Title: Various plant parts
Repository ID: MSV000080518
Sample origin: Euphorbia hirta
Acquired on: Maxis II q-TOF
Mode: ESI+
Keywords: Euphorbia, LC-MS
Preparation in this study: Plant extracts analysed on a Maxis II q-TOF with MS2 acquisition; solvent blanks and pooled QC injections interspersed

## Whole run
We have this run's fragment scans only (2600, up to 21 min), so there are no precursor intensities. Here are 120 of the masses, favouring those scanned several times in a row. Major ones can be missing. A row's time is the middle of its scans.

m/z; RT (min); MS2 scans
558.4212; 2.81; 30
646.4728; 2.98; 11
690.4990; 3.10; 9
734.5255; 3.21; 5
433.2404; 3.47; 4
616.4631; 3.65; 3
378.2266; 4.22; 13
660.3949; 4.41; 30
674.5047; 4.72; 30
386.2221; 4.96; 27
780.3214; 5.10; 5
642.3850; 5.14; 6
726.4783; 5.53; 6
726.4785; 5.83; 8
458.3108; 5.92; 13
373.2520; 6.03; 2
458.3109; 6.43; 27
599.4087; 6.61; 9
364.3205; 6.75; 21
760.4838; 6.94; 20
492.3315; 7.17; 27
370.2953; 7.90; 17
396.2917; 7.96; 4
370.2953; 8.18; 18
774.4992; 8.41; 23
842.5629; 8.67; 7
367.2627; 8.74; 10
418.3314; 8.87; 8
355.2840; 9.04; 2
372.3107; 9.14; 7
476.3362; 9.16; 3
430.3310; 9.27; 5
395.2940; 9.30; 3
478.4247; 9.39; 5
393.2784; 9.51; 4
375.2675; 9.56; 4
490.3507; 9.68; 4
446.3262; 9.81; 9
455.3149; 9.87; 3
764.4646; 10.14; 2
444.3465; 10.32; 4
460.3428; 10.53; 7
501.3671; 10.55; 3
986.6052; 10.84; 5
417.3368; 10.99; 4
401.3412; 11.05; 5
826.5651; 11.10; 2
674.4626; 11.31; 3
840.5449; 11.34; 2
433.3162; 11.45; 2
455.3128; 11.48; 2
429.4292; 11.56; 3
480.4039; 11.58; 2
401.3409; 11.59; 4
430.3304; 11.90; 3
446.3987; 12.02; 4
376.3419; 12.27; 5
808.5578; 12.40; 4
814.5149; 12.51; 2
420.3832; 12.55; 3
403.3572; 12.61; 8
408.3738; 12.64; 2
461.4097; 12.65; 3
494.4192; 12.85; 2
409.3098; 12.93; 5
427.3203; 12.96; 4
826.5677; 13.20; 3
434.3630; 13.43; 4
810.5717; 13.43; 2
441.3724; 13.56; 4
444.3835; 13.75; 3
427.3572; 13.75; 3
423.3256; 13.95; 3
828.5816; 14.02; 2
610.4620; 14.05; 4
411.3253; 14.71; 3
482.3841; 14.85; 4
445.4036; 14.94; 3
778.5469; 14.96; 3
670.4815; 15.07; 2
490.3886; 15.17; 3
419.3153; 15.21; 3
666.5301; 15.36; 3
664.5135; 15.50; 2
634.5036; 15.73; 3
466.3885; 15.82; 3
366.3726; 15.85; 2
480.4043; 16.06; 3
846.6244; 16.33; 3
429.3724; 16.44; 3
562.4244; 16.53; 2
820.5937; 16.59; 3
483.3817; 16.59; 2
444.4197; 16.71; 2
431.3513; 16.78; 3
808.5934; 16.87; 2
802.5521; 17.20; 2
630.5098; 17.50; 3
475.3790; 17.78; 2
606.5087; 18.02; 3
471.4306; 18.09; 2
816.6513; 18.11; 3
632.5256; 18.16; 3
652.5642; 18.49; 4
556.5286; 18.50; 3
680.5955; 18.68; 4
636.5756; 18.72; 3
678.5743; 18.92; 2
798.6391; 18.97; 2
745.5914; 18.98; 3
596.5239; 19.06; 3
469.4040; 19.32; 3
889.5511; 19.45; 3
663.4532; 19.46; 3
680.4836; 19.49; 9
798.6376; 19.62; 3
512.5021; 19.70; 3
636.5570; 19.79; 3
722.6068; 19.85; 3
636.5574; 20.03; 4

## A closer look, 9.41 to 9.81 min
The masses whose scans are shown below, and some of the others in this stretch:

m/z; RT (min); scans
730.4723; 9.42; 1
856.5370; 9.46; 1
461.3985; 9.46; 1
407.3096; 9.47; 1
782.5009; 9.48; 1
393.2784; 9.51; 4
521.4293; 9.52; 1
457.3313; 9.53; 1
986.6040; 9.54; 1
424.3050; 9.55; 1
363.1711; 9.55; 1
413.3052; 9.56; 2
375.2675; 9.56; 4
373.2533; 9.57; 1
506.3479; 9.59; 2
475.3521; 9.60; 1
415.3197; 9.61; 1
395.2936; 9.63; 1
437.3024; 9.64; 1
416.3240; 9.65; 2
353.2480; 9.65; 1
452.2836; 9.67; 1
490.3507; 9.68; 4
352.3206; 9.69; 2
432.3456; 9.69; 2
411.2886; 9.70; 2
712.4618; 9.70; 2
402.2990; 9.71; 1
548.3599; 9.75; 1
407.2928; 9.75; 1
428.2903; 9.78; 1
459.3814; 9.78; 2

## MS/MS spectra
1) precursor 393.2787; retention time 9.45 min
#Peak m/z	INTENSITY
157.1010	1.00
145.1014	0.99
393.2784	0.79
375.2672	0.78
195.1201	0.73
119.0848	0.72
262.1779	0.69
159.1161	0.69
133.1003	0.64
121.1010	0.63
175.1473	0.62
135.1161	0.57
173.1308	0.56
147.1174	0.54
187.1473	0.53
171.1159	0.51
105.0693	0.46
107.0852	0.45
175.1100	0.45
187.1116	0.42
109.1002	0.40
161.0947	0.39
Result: The ion is C27H37O2+. (p = 0.99).
Peak formulas, by exact mass:
  105.0693: C8H9+
  107.0852: C8H11+
  109.1002: C8H13+
  119.0848: C9H11+
  145.1014: C11H13+
  147.1174: C11H15+
  157.1010: C12H13+
  159.1161: C12H15+
  161.0947: C11H13O+
  171.1159: C13H15+
  175.1473: C13H19+
  187.1116: C13H15O+
  187.1473: C14H19+
  375.2672: C27H35O+
  393.2784: C27H37O2+ (precursor)

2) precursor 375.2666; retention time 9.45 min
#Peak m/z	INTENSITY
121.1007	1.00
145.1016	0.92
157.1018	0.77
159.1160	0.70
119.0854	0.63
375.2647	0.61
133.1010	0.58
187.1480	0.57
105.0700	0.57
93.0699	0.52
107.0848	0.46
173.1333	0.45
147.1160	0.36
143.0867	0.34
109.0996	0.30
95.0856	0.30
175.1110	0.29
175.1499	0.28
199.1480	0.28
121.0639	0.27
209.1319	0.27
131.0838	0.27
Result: Low-mass fragments fit 159.1160 C12H15+, 147.1160 C11H15+, 119.0854 C9H11+, 107.0848 C8H11+, 105.0700 C8H9+, 95.0856 C7H11+, 93.0699 C7H9+.

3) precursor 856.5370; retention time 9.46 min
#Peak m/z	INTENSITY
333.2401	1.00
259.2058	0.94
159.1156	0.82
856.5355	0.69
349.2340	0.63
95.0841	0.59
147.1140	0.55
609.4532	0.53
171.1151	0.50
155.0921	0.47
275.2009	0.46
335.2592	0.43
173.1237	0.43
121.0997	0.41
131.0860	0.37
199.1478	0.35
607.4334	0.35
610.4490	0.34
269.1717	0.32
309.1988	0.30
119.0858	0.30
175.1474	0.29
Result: Low-mass fragments fit 155.0921 C6H11N4O+, 119.0858 C9H11+.

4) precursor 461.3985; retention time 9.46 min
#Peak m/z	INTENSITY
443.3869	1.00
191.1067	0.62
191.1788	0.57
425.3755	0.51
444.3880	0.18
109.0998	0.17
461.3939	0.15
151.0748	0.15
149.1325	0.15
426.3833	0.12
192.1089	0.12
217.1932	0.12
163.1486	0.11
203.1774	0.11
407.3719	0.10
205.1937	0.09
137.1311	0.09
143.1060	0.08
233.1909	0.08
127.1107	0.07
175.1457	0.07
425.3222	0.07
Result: [M+H]+ of C30H52O3; best candidate, uncertain: Protopanaxadiol, CC(C)=CCCC(C)(O)C1CCC2(C)C1C(O)CC1C3(C)CCC(O)C(C)(C)C3CCC12C. (p = 0.57). Class: Prenol lipids.
Possible structures for C30H52O3 [M+H]+ (probability):
  Protopanaxadiol, CC(C)=CCCC(C)(O)C1CCC2(C)C1C(O)CC1C3(C)CCC(O)C(C)(C)C3CCC12C: 57%
  Panaxadiol, CC1(C)CCCC(C)(C2CCC3(C)C2C(O)CC2C4(C)CCC(O)C(C)(C)C4CCC23C)O1: 10%
  CC1C2C3CCC4C5(C)CCC(O)C(C)(C)C5CCC4(C)C3(C)CCC2(CO)CCC1(C)O: 7%
  something else: 26%
Peak formulas, by exact mass:
  127.1107: C8H15O+
  143.1060: C8H15O2+
  151.0748: C9H11O2+
  163.1486: C12H19+
  191.1067: C12H15O2+
  191.1788: C14H23+
  205.1937: C15H25+
  425.3755: C30H49O+
  426.3833: C30H50O+•
  443.3869: C30H51O2+
  461.3939: C30H53O3+ (precursor)

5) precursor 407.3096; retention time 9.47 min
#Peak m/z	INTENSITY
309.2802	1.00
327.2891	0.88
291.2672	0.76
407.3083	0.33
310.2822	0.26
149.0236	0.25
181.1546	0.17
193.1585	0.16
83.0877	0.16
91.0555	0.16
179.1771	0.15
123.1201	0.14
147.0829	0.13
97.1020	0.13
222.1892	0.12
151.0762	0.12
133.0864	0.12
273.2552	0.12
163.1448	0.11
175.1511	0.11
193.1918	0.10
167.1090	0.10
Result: Unknown.

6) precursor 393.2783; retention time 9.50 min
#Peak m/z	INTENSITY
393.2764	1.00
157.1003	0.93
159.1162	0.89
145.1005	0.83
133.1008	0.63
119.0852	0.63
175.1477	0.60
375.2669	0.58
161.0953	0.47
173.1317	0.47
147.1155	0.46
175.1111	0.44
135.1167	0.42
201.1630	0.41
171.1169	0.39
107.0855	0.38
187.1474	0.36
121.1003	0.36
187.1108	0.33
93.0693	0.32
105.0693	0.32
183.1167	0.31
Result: Likely formula C27H36O2 ([M+H]+, ion C27H37O2+). (p = 0.73). Class: Prenol lipids.
Possible structures for C27H36O2 [M+H]+ (probability):
  3-hydroxy-10'-apo-alpha-carotenal, CC(C=CC=O)=CC=CC=C(C)C=CC=C(C)C=CC1C(C)=CC(O)CC1(C)C: 37%
  something else: 63%
Peak formulas, by exact mass:
  93.0693: C7H9+
  105.0693: C8H9+
  107.0855: C8H11+
  119.0852: C9H11+
  145.1005: C11H13+
  147.1155: C11H15+
  157.1003: C12H13+
  159.1162: C12H15+
  161.0953: C11H13O+
  171.1169: C13H15+
  173.1317: C13H17+
  175.1111: C12H15O+
  175.1477: C13H19+
  183.1167: C14H15+
  187.1108: C13H15O+
  187.1474: C14H19+
  201.1630: C15H21+
  375.2669: C27H35O+
  393.2764: C27H37O2+ (precursor)

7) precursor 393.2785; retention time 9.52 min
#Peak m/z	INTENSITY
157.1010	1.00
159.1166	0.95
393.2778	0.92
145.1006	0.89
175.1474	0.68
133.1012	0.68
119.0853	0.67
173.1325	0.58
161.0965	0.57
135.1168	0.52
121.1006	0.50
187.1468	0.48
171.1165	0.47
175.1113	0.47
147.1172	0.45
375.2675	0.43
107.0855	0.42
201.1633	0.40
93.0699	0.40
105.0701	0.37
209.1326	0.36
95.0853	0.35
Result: The ion is C27H37O2+. (p = 0.99).
Peak formulas, by exact mass:
  93.0699: C7H9+
  95.0853: C7H11+
  105.0701: C8H9+
  107.0855: C8H11+
  119.0853: C9H11+
  145.1006: C11H13+
  147.1172: C11H15+
  157.1010: C12H13+
  159.1166: C12H15+
  161.0965: C11H13O+
  171.1165: C13H15+
  173.1325: C13H17+
  175.1113: C12H15O+
  175.1474: C13H19+
  187.1468: C14H19+
  201.1633: C15H21+
  209.1326: C16H17+
  375.2675: C27H35O+
  393.2778: C27H37O2+ (precursor)

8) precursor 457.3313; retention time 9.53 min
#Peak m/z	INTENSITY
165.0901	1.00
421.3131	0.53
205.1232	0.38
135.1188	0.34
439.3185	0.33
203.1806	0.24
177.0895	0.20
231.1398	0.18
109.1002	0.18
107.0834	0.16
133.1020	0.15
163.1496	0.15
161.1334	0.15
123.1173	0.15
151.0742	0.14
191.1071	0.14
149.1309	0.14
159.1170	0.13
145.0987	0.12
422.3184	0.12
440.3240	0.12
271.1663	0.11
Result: Ion formula probably C29H45O4+. A better scan would help confirm this.

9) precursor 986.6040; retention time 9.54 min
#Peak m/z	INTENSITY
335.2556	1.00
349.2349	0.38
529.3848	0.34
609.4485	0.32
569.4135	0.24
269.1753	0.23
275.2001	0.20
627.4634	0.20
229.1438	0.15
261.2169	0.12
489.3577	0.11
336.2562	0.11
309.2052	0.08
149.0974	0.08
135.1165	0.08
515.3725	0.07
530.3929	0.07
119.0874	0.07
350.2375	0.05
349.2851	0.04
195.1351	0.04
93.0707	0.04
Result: Ion formula probably C51H88NO17+.

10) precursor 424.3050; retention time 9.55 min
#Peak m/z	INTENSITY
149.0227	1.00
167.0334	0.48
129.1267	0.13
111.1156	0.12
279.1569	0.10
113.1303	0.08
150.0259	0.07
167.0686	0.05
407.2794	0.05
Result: Likely formula C24H38O5 ([M+NH4]+, ion C24H42NO5+). (p = 0.95).
Peak formulas, by exact mass:
  111.1156: C8H15+
  129.1267: C8H17O+
  149.0227: C8H5O3+
  167.0334: C8H7O4+
  407.2794: C24H39O5+

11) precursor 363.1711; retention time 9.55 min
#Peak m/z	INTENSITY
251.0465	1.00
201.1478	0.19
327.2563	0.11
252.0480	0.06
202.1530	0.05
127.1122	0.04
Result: Ranked ion formulas (unconfirmed): C20H28O4P+, score 0.29.

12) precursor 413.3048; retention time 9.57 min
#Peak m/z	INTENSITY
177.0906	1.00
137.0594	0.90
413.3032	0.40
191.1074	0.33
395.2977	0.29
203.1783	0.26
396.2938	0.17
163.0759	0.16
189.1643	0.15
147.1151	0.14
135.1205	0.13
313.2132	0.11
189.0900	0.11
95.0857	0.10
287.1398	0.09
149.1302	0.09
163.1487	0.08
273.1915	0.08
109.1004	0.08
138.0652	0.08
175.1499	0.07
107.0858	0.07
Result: The ion is C27H41O3+. This ion alone may not settle the call. (p = 0.96).
Peak formulas, by exact mass:
  95.0857: C7H11+
  107.0858: C8H11+
  109.1004: C8H13+
  137.0594: C8H9O2+
  163.0759: C10H11O2+
  163.1487: C12H19+
  177.0906: C11H13O2+
  189.0900: C12H13O2+
  189.1643: C14H21+
  203.1783: C15H23+
  413.3032: C27H41O3+ (precursor)

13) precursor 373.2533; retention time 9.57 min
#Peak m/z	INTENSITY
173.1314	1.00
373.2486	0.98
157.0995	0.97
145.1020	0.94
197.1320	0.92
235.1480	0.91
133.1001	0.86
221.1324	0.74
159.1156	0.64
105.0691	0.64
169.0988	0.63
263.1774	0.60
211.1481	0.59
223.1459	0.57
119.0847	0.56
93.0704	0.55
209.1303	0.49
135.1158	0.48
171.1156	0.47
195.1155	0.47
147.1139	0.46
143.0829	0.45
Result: Low-mass fragments fit 173.1314 C13H17+, 119.0847 C9H11+, 105.0691 C8H9+.

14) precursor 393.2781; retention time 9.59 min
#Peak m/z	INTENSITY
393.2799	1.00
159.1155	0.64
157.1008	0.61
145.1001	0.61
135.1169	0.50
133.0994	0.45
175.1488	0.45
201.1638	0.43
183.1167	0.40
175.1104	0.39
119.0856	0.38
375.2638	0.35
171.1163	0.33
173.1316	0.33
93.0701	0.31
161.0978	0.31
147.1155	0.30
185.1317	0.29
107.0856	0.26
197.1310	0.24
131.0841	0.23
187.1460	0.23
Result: The ion is C27H37O2+. (p = 0.99).
Peak formulas, by exact mass:
  93.0701: C7H9+
  107.0856: C8H11+
  119.0856: C9H11+
  145.1001: C11H13+
  147.1155: C11H15+
  157.1008: C12H13+
  159.1155: C12H15+
  171.1163: C13H15+
  173.1316: C13H17+
  175.1104: C12H15O+
  183.1167: C14H15+
  185.1317: C14H17+
  197.1310: C15H17+
  201.1638: C15H21+
  393.2799: C27H37O2+ (precursor)

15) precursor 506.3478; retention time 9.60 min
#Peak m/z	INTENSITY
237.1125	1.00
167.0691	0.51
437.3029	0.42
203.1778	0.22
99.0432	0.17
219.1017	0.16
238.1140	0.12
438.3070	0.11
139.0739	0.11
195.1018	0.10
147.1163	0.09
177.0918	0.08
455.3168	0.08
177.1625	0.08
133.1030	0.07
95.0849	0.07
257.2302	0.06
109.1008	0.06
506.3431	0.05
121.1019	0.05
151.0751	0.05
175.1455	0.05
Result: Ion formula probably C29H48NO6+. (p = 0.51).
Peak formulas, by exact mass:
  95.0849: C7H11+
  99.0432: C5H7O2+
  109.1008: C8H13+
  147.1163: C11H15+
  151.0751: C9H11O2+
  167.0691: C9H11O3+
  177.1625: C13H21+
  195.1018: C11H15O3+
  219.1017: C13H15O3+
  237.1125: C13H17O4+
  506.3431: C29H48NO6+ (precursor)

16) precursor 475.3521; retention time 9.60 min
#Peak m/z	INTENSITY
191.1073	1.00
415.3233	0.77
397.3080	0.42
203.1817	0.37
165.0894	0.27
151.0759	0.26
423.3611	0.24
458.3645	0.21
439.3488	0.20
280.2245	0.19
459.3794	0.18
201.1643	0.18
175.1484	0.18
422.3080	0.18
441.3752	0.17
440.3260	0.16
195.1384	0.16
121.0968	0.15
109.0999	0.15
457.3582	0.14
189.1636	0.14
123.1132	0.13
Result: Ion formula probably C28H47N2O4+.

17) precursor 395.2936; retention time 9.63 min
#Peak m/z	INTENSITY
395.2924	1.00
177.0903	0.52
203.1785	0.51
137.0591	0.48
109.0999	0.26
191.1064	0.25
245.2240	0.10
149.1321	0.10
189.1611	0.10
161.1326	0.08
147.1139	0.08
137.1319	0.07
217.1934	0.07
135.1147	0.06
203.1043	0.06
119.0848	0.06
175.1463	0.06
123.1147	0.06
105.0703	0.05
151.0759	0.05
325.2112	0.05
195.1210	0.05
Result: Ion formula probably C27H39O2+. (p = 0.88). Class: Prenol lipids. May be an in-source fragment.
Peak formulas, by exact mass:
  105.0703: C8H9+
  109.0999: C8H13+
  119.0848: C9H11+
  137.0591: C8H9O2+
  137.1319: C10H17+
  151.0759: C9H11O2+
  177.0903: C11H13O2+
  191.1064: C12H15O2+
  203.1785: C15H23+
  395.2924: C27H39O2+ (precursor)

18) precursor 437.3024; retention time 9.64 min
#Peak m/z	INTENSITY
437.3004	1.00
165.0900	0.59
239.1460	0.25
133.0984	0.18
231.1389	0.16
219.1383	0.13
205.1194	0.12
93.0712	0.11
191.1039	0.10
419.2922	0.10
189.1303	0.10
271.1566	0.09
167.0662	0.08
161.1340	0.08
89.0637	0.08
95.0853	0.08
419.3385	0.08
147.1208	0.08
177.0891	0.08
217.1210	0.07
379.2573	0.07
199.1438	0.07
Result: Ion formula probably C27H42NaO3+. (p = 0.60).
Peak formulas, by exact mass:
  95.0853: C7H11+
  165.0900: C10H13O2+
  177.0891: C9H14NaO2+
  191.1039: C10H16NaO2+
  205.1194: C11H18NaO2+
  217.1210: C14H17O2+
  219.1383: C14H19O2+
  419.2922: C27H40NaO2+
  437.3004: C27H42NaO3+ (precursor)

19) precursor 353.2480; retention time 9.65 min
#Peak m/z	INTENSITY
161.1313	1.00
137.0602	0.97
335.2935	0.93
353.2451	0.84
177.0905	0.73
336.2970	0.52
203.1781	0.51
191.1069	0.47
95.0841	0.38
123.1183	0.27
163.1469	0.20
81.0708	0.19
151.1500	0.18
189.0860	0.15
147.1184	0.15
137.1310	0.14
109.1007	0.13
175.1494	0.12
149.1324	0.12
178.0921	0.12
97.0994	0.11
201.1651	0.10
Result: Low-mass fragments fit 109.1007 C8H13+.

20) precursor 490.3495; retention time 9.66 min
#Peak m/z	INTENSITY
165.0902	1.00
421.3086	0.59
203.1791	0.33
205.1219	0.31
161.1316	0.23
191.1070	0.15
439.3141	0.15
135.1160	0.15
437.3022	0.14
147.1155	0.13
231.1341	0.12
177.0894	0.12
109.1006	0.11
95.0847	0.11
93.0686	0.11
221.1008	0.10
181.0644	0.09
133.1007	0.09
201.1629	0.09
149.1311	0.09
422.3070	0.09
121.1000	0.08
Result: Likely formula C29H44O5 ([M+NH4]+, ion C29H48NO5+). (p = 0.76).
Peak formulas, by exact mass:
  95.0847: C7H11+
  109.1006: C8H13+
  165.0902: C10H13O2+
  181.0644: C13H9O+
  191.1070: C12H15O2+
  201.1629: C15H21+
  203.1791: C15H23+
  205.1219: C13H17O2+
  437.3022: C29H41O3+

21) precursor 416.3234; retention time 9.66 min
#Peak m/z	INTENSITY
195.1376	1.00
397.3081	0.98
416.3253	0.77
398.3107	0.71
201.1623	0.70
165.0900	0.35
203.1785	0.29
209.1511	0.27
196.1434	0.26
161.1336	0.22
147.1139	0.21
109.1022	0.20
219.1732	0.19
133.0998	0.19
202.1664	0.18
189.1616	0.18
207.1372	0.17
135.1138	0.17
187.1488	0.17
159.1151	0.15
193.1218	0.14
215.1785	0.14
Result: Ion formula probably C27H43O3+. What was isolated is the M+1 isotope of that ion.

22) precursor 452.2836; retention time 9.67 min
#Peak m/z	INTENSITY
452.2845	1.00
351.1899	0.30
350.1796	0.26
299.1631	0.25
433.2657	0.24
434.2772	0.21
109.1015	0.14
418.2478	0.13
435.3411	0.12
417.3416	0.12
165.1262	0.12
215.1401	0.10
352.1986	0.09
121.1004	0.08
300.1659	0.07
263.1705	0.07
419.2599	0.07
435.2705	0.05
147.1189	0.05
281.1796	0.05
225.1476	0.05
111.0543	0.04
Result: Low-mass fragments fit 109.1015 C8H13+.

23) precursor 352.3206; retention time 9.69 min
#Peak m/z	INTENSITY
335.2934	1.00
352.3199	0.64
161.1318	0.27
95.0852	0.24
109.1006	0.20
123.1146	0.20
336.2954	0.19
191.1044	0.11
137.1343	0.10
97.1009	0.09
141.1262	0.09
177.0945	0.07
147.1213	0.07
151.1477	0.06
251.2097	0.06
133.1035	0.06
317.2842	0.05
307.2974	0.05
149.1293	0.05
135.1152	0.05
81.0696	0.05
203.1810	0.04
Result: The ion is C22H42NO2+. (p = 1.00).
Peak formulas, by exact mass:
  81.0696: C6H9+
  95.0852: C7H11+
  97.1009: C7H13+
  109.1006: C8H13+
  141.1262: C9H17O+
  151.1477: C11H19+
  317.2842: C22H37O+
  335.2934: C22H39O2+
  352.3199: C22H42NO2+ (precursor)

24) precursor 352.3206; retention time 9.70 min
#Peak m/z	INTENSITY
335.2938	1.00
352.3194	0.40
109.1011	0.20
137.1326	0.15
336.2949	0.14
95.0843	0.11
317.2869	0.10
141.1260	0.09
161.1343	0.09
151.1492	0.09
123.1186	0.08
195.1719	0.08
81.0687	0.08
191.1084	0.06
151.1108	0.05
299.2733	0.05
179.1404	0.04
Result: The ion is C22H42NO2+. A better scan would help confirm this. (p = 0.91).
Peak formulas, by exact mass:
  81.0687: C6H9+
  95.0843: C7H11+
  109.1011: C8H13+
  137.1326: C10H17+
  151.1108: C10H15O+
  299.2733: C22H35+
  335.2938: C22H39O2+
  352.3194: C22H42NO2+ (precursor)

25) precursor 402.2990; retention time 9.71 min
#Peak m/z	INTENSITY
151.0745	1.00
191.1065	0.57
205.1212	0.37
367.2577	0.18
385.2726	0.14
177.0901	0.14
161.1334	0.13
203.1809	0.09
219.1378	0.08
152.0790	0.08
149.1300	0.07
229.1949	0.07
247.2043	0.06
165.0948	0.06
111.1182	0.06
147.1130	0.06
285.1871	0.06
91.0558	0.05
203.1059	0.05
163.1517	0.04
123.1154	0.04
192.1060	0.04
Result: The ion is C25H40NO3+. (p = 0.98).
Peak formulas, by exact mass:
  151.0745: C9H11O2+
  177.0901: C11H13O2+
  191.1065: C12H15O2+
  203.1059: C13H15O2+
  205.1212: C13H17O2+
  219.1378: C14H19O2+
  229.1949: C17H25+
  247.2043: C17H27O+
  385.2726: C25H37O3+

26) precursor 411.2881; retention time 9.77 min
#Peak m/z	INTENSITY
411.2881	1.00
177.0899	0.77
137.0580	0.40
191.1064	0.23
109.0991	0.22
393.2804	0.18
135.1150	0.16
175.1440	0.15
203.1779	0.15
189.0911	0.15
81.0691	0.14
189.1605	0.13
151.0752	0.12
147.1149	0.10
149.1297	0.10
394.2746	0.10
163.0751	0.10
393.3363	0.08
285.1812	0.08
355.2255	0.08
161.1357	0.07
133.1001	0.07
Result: Ion formula probably C27H39O3+.

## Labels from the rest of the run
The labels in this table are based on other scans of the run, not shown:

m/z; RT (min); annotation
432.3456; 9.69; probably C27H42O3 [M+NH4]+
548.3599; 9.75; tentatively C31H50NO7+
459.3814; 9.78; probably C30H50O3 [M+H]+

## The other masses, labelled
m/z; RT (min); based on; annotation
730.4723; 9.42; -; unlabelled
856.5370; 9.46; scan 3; unlabelled
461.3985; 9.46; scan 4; tentatively Protopanaxadiol, C30H52O3 [M+H]+
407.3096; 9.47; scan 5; unlabelled
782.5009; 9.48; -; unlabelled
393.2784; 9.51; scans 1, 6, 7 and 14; probably C27H36O2 [M+H]+
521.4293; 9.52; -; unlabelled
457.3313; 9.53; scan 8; tentatively C29H45O4+
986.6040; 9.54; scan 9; tentatively C51H88NO17+
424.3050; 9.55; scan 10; probably C24H38O5 [M+NH4]+
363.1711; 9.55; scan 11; unlabelled
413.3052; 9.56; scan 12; probably C27H41O3+
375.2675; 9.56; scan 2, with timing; probably [M+H-H2O]+ of the molecule that gives 393.2784 (C27H36O2)
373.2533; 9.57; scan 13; unlabelled
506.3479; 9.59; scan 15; tentatively C29H48NO6+
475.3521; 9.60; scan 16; tentatively C28H47N2O4+
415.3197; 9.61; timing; probably [M+H]+ of the molecule that gives 432.3456 (C27H42O3)
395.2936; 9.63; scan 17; tentatively C27H39O2+
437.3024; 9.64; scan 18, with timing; tentatively C27H42NaO3+, though it may just be [M+H-2H2O]+ of the molecule that gives 490.3507 (C29H44O5)
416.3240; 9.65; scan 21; perhaps an isotope peak of C27H43O3+
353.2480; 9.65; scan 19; unlabelled
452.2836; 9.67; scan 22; unlabelled
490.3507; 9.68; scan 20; probably C29H44O5 [M+NH4]+
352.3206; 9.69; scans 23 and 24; C22H42NO2+
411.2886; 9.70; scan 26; tentatively C27H39O3+
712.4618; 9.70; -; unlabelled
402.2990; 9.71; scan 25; C25H40NO3+
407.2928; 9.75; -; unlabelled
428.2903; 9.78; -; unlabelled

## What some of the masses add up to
- At 9.51 min, 2 masses probably come from one molecule, C27H36O2: 393.2784 [M+H]+ and 375.2675 [M+H-H2O]+.
- At 9.69 min, 2 masses probably come from one molecule, C27H42O3: 432.3456 [M+NH4]+ and 415.3197 [M+H]+.